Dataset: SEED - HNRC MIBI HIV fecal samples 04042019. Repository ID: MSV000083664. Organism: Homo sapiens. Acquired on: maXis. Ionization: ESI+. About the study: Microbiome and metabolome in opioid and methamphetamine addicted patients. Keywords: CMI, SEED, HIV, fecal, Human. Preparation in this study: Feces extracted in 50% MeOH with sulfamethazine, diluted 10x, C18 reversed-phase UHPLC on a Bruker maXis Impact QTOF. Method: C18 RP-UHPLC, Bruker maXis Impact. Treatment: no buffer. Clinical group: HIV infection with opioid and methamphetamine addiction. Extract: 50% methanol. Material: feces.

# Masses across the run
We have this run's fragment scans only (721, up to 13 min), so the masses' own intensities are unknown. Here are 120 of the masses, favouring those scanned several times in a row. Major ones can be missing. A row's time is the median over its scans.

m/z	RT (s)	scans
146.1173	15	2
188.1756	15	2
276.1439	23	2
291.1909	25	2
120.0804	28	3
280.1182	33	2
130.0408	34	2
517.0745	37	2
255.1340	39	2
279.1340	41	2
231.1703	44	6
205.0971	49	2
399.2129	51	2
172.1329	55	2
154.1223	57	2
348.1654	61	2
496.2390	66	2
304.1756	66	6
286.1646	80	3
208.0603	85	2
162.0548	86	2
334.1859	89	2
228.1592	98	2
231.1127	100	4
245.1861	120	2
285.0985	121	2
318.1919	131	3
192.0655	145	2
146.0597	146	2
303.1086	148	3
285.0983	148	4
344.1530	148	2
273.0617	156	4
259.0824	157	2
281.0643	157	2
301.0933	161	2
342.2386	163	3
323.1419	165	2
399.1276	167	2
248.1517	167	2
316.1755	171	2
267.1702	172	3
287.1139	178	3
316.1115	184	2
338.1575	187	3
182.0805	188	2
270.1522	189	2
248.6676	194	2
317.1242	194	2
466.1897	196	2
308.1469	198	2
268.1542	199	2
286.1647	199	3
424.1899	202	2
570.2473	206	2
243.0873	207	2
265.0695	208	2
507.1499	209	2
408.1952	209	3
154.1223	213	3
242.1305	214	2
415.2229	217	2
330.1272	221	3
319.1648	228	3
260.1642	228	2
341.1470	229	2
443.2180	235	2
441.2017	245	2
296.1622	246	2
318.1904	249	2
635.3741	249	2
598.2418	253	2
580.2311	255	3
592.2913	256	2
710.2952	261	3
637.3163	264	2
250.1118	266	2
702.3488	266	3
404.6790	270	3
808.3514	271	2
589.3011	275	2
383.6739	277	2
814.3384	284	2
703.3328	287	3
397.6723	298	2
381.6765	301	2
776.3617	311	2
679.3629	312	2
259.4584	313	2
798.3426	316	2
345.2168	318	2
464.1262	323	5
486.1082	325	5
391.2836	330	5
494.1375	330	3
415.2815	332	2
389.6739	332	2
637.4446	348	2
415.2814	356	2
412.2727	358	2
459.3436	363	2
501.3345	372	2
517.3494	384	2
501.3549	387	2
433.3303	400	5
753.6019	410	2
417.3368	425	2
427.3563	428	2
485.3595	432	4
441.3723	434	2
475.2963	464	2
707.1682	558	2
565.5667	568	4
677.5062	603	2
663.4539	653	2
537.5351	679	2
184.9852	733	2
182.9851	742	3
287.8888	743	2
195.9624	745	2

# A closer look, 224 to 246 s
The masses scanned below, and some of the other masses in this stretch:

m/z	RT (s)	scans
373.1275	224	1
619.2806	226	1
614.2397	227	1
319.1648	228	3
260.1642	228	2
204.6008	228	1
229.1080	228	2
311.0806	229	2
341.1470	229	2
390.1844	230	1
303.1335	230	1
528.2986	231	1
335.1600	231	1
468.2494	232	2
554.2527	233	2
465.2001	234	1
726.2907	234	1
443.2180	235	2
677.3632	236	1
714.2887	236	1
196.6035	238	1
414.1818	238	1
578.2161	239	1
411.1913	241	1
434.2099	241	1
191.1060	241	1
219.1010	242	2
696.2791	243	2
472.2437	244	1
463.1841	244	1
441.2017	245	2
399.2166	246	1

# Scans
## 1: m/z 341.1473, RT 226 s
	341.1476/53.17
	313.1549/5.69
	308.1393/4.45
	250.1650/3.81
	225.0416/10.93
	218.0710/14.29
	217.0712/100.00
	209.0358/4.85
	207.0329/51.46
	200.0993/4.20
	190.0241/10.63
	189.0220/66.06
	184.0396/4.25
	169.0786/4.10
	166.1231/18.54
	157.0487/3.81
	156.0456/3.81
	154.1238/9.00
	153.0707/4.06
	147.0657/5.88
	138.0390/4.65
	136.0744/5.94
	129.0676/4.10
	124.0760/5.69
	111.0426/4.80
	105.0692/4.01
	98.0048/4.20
Best ion formula, uncertain: C17H22N2NaO4+. A better scan would help confirm this.

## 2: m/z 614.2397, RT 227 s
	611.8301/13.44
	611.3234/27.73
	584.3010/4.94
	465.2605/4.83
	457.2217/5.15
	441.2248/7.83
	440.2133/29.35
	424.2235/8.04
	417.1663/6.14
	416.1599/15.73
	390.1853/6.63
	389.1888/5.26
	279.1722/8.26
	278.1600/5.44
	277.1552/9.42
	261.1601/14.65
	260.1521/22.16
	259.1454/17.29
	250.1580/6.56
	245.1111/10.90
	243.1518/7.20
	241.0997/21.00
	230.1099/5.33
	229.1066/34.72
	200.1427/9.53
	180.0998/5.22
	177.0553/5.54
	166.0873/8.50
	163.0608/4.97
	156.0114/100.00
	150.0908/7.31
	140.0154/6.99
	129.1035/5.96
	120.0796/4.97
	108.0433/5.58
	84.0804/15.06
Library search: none. No formula scored well. Fragments with one fitting formula: 150.0908 C9H12NO+, 84.0804 C5H10N+. Commonly read as 84.0804 (lysine or pipecolate immonium), though other structures fit.

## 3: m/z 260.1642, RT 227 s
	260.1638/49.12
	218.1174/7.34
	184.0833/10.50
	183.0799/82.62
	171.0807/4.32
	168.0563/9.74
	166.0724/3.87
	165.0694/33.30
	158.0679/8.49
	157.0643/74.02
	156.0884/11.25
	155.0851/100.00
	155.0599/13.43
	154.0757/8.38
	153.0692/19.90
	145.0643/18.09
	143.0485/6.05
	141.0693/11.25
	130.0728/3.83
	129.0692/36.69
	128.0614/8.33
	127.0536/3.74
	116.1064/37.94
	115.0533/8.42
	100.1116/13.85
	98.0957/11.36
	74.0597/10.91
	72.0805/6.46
Ion C16H22NO2+, likely [M+H]+ of C16H21NO2; structure open. Estimated probability 1.00. Class: Naphthalenes.
Annotated peaks: 72.0805 = C4H10N+; 74.0597 = C3H8NO+; 98.0957 = C6H12N+; 100.1116 = C6H14N+; 115.0533 = C9H7+; 116.1064 = C6H14NO+; 129.0692 = C10H9+; 141.0693 = C11H9+; 143.0485 = C10H7O+; 145.0643 = C10H9O+; 155.0851 = C12H11+; 157.0643 = C11H9O+; 165.0694 = C13H9+; 171.0807 = C12H11O+ (loss of C4H11NO); 183.0799 = C13H11O+; 218.1174 = C13H16NO2+ (loss of C3H6); 260.1638 = C16H22NO2+ precursor

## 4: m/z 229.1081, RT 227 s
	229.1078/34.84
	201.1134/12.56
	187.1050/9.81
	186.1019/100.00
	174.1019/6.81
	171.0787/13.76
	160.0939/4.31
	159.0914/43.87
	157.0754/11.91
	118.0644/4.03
Composition C12H13N4O+; not identified further. Estimated probability 1.00.
Annotated peaks: 118.0644 = C8H8N+; 157.0754 = C10H9N2+ (loss of C2H4N2O); 159.0914 = C10H11N2+ (loss of C2H2N2O); 171.0787 = C10H9N3+•; 174.1019 = C10H12N3+ (loss of C2HNO); 186.1019 = C11H12N3+ (loss of HNCO); 201.1134 = C11H13N4+ (loss of CO); 229.1078 = C12H13N4O+ precursor

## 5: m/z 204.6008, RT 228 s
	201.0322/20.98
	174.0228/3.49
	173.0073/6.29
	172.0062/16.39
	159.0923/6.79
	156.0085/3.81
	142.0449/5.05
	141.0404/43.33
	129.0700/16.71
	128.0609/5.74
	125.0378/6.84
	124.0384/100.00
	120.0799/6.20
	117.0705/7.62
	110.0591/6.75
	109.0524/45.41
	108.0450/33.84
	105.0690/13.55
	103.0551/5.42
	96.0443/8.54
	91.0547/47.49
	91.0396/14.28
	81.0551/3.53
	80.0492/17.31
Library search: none. No formula scored well.

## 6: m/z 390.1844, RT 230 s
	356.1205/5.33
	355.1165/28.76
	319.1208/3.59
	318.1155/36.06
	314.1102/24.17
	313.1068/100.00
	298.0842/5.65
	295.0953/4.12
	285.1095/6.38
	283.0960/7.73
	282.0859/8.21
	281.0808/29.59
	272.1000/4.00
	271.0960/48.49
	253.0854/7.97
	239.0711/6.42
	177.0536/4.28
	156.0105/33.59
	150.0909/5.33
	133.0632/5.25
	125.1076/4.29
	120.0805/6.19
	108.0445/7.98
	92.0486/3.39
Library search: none. No formula scored well. Fragments with one fitting formula: 150.0909 C9H12NO+, 120.0805 C8H10N+, 108.0445 C6H6NO+.

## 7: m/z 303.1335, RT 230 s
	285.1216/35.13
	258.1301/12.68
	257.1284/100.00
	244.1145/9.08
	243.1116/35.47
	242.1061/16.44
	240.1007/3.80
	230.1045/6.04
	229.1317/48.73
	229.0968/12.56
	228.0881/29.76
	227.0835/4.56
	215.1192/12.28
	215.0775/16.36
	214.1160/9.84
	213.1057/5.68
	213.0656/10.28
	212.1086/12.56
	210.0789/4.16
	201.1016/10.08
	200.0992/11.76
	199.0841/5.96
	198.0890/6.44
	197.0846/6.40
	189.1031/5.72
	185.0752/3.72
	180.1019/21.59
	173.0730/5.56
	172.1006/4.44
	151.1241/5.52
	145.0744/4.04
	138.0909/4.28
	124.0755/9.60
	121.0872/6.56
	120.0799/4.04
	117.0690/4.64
Ion C16H19N2O4+, likely [M+H]+ of C16H18N2O4; structure open. Estimated probability 0.94.
Annotated peaks: 117.0690 = C9H9+; 120.0799 = C8H10N+; 124.0755 = C7H10NO+; 138.0909 = C8H12NO+; 180.1019 = C10H14NO2+; 201.1016 = C12H13N2O+; 213.0656 = C12H9N2O2+ (loss of C4H10O2); 228.0881 = C13H12N2O2+•; 229.0968 = C13H13N2O2+ (loss of C3H6O2); 229.1317 = C14H17N2O+ (loss of C2H2O3); 243.1116 = C14H15N2O2+ (loss of C2H4O2); 257.1284 = C15H17N2O2+ (loss of CH2O2); 285.1216 = C16H17N2O3+ (loss of H2O)

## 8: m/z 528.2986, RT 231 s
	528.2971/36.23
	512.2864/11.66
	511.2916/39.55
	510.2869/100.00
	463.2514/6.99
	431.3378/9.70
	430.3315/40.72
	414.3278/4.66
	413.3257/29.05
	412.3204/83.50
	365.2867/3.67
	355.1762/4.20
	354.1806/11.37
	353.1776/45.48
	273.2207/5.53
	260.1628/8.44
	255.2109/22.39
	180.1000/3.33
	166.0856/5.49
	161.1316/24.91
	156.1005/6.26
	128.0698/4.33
Ion C27H46NO7S+, likely [M+H]+ of C27H45NO7S; structure open. Estimated probability 0.94. Class: Steroids and steroid derivatives.
Annotated peaks: 128.0698 = C6H10NO2+; 156.1005 = C8H14NO2+; 161.1316 = C12H17+; 166.0856 = C9H12NO2+; 255.2109 = C19H27+; 260.1628 = C16H22NO2+; 273.2207 = C19H29O+; 353.1776 = C19H29O4S+; 355.1762 = C15H31O7S+; 430.3315 = C27H44NO3+ (loss of H2O4S); 463.2514 = C26H39O5S+; 510.2869 = C27H44NO6S+ (loss of H2O); 528.2971 = C27H46NO7S+ precursor

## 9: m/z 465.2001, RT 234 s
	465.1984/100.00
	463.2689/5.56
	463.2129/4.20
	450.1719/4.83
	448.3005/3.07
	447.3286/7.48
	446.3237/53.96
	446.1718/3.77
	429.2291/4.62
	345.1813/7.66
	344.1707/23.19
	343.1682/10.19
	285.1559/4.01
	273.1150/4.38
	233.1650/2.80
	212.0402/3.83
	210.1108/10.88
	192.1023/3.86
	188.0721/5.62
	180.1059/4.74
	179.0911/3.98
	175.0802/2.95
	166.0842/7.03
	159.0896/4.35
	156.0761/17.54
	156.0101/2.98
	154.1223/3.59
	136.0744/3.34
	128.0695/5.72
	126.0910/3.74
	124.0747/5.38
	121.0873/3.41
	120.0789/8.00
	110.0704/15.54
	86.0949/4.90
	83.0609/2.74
Composition C24H30N2NaO6+; not identified further. Another ion of the same compound would help confirm this.

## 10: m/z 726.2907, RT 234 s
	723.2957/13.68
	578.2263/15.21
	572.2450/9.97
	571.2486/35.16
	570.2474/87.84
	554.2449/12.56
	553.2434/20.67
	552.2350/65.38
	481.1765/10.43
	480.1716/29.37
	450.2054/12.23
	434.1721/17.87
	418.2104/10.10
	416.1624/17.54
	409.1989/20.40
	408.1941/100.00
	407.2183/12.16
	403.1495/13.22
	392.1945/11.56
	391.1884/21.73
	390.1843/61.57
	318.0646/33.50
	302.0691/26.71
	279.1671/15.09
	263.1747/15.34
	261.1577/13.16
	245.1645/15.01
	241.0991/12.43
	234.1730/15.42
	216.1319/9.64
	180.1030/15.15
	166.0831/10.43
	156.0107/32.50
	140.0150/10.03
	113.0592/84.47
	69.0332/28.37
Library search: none. No formula scored well. Fragments with one fitting formula: 69.0332 C4H5O+.

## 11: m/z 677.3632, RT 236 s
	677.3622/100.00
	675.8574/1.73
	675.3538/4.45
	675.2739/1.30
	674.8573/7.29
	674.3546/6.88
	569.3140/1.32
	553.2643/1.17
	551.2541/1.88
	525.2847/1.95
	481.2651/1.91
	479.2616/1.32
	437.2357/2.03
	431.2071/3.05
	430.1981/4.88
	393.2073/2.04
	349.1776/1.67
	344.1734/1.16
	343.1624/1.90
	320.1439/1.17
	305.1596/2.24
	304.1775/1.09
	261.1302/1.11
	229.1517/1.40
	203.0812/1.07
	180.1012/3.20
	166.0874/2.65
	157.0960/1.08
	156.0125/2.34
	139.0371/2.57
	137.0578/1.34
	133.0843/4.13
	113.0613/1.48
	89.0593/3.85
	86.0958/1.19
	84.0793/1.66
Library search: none. No formula scored well. Fragments with one fitting formula: 89.0593 C4H9O2+, 86.0958 C5H12N+. Commonly read as 89.0593 (polyethylene glycol unit), 86.0958 (leucine or isoleucine immonium), though other structures fit.

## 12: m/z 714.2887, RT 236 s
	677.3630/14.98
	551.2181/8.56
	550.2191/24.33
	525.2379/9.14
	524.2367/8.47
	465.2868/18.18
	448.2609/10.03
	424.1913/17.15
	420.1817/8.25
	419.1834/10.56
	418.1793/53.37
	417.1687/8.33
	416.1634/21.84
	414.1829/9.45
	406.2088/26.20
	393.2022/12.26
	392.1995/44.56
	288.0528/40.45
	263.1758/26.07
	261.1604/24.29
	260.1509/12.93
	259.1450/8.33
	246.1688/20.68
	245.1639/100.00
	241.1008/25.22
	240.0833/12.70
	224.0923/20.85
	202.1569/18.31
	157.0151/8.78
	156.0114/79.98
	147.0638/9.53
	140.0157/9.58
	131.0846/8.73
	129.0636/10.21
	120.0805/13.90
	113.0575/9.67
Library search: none. No formula scored well. Fragments with one fitting formula: 131.0846 C10H11+, 120.0805 C8H10N+.

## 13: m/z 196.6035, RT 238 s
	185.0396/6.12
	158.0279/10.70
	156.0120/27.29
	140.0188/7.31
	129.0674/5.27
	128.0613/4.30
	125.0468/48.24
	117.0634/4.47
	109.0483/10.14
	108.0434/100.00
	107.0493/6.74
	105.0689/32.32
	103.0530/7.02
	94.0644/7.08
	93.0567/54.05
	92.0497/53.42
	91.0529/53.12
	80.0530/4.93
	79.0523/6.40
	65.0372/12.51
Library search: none. No formula scored well.

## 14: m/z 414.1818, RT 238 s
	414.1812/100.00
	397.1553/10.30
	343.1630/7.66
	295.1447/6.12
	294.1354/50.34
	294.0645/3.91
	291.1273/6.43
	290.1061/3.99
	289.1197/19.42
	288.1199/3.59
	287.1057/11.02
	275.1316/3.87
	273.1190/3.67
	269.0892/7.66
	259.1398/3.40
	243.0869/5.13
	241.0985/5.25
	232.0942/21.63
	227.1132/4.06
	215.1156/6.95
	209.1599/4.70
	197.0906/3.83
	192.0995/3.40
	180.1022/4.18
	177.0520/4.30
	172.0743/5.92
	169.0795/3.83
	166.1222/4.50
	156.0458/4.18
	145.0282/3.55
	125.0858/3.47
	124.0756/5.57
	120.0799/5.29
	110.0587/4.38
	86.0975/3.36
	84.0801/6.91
Ion C20H29N3NaO3S+, likely [M+Na]+ of C20H29N3O3S; structure open. Another ion of the same compound would help confirm this. Estimated probability 0.72.
Annotated peaks: 84.0801 = C5H10N+; 110.0587 = C6H8NO+; 120.0799 = C8H10N+; 124.0756 = C7H10NO+; 166.1222 = C10H16NO+; 169.0795 = C8H13N2S+; 172.0743 = C11H10NO+; 177.0520 = C8H10NaO3+; 180.1022 = C10H14NO2+; 192.0995 = C9H15NNaO2+; 197.0906 = C9H13N2O3+; 215.1156 = C11H16N2NaO+; 232.0942 = C11H15NNaO3+; 259.1398 = C13H20N2NaO2+; 269.0892 = C13H14N2NaO3+; 273.1190 = C13H18N2NaO3+; 287.1057 = C15H20NaO2S+; 291.1273 = C16H21NO2S+•; 397.1553 = C20H26N2NaO3S+ (loss of NH3); 414.1812 = C20H29N3NaO3S+ precursor

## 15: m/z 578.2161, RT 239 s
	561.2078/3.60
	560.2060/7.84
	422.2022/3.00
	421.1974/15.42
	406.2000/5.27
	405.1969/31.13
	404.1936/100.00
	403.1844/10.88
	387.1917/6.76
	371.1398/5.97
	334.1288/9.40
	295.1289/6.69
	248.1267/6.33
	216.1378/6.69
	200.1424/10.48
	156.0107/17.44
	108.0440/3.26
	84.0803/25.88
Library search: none. Candidate ion formulas, none certain: C27H36N3O9S+, score 0.09. Fragments with one fitting formula: 84.0803 C5H10N+. Commonly read as 84.0803 (lysine or pipecolate immonium), though other structures fit.

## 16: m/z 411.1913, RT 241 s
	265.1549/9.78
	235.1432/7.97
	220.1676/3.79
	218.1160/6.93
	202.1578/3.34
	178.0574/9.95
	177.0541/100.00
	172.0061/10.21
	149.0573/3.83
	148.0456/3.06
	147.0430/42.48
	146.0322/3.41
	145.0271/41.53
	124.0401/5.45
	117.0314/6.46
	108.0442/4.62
Likely COc1cc(C=CC(=O)NCCCCNC(=O)C=Cc2ccc(O)cc2)ccc1O (C23H26N2O5, [M+H]+). Estimated probability 0.70. Class: Cinnamic acids and derivatives.
Candidates for C23H26N2O5 [M+H]+, with the chance of each: COc1cc(C=CC(=O)NCCCCNC(=O)C=Cc2ccc(O)cc2)ccc1O 0.70; Coumaroyl feruloylputrescine, COc1cc(C=CC(=O)N(CCCCN)C(=O)C=Cc2ccc(O)cc2)ccc1O 0.04; none of these 0.26
Annotated peaks: 108.0442 = C6H6NO+; 145.0271 = C9H5O2+; 147.0430 = C9H7O2+ coumaroyl acylium; 177.0541 = C10H9O3+ feruloyl acylium; 218.1160 = C13H16NO2+ (piece *CCCCNC(=O)C=Cc1ccc(O)cc1); 235.1432 = C13H19N2O2+ (piece *NCCCCNC(=O)C=Cc1ccc(O)cc1); 265.1549 = C14H21N2O3+

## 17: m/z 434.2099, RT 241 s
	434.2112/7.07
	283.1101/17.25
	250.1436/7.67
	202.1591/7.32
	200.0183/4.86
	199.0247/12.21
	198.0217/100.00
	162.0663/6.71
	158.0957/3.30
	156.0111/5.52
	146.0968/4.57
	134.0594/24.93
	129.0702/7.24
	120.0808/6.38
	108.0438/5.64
Likely CC(=O)Nc1ccc(S(=O)(=O)N(CC(C)C)CC(O)C(N)Cc2ccccc2)cc1 (C22H31N3O4S, [M+H]+). Estimated probability 0.76. Class: Benzene and substituted derivatives.
Candidates for C22H31N3O4S [M+H]+, with the chance of each: CC(=O)Nc1ccc(S(=O)(=O)N(CC(C)C)CC(O)C(N)Cc2ccccc2)cc1 0.76; none of these 0.24
Annotated peaks: 108.0438 = C6H6NO+; 120.0808 = C8H10N+ (piece *C(N)Cc1ccccc1); 129.0702 = C10H9+; 134.0594 = C8H8NO+ (piece *c1ccc(NC(C)=O)cc1); 146.0968 = C10H12N+; 156.0111 = C6H6NO2S+; 162.0663 = C8H8N3O+; 198.0217 = C8H8NO3S+ (piece *S(=O)(=O)c1ccc(NC(C)=O)cc1); 202.1591 = C14H20N+; 250.1436 = C14H20NO3+; 283.1101 = C13H19N2O3S+ (piece *CN(CC(C)C)S(=O)(=O)c1ccc(NC(C)=O)cc1); 434.2112 = C22H32N3O4S+ precursor

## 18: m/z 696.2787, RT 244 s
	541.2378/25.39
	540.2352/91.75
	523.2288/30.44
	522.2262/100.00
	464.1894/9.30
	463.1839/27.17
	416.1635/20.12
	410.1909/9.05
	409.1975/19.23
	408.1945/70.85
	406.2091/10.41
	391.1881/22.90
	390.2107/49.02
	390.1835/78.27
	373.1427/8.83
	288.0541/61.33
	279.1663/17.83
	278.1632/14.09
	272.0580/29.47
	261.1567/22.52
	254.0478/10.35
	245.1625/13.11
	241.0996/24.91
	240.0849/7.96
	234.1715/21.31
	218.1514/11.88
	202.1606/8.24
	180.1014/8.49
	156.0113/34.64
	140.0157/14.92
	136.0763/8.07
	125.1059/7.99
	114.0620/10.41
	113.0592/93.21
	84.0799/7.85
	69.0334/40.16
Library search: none. No formula scored well. Fragments with one fitting formula: 84.0799 C5H10N+, 69.0334 C4H5O+.

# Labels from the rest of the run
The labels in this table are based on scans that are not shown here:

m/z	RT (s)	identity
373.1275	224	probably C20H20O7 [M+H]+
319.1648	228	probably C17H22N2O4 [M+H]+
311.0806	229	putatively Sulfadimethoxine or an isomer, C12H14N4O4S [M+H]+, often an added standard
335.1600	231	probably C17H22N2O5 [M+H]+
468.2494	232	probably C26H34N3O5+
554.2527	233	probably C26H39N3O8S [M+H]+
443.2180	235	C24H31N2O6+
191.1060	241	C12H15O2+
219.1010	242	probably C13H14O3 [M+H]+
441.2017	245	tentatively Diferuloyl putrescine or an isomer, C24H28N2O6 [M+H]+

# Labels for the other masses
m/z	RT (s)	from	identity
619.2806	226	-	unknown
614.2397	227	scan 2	unknown
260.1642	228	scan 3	probably C16H21NO2 [M+H]+
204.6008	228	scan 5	unknown
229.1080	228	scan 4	C12H13N4O+
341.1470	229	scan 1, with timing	probably [M+Na]+ of the molecule that gives 319.1648 (C17H22N2O4)
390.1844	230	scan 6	unknown
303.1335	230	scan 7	probably C16H18N2O4 [M+H]+
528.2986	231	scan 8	probably C27H45NO7S [M+H]+
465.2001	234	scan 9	probably C24H30N2NaO6+
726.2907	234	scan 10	unknown
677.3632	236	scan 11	unknown
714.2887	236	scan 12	unknown
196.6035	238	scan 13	unknown
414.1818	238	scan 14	probably C20H29N3O3S [M+Na]+
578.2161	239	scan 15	unknown
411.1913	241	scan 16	likely COc1cc(C=CC(=O)NCCCCNC(=O)C=Cc2ccc(O)cc2)ccc1O, C23H26N2O5 [M+H]+
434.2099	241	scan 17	likely CC(=O)Nc1ccc(S(=O)(=O)N(CC(C)C)CC(O)C(N)Cc2ccccc2)cc1, C22H31N3O4S [M+H]+
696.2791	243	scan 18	unknown
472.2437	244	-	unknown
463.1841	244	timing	probably [M+Na]+ of the molecule that gives 441.2017 (tentatively Diferuloyl putrescine or an isomer)
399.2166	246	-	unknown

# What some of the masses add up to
- At 228 s, 2 masses probably come from one molecule, C17H22N2O4: 319.1648 [M+H]+ and 341.1470 [M+Na]+.
- At 245 s, 2 masses probably come from one molecule, tentatively Diferuloyl putrescine or an isomer (C24H28N2O6): 441.2017 [M+H]+ and 463.1841 [M+Na]+.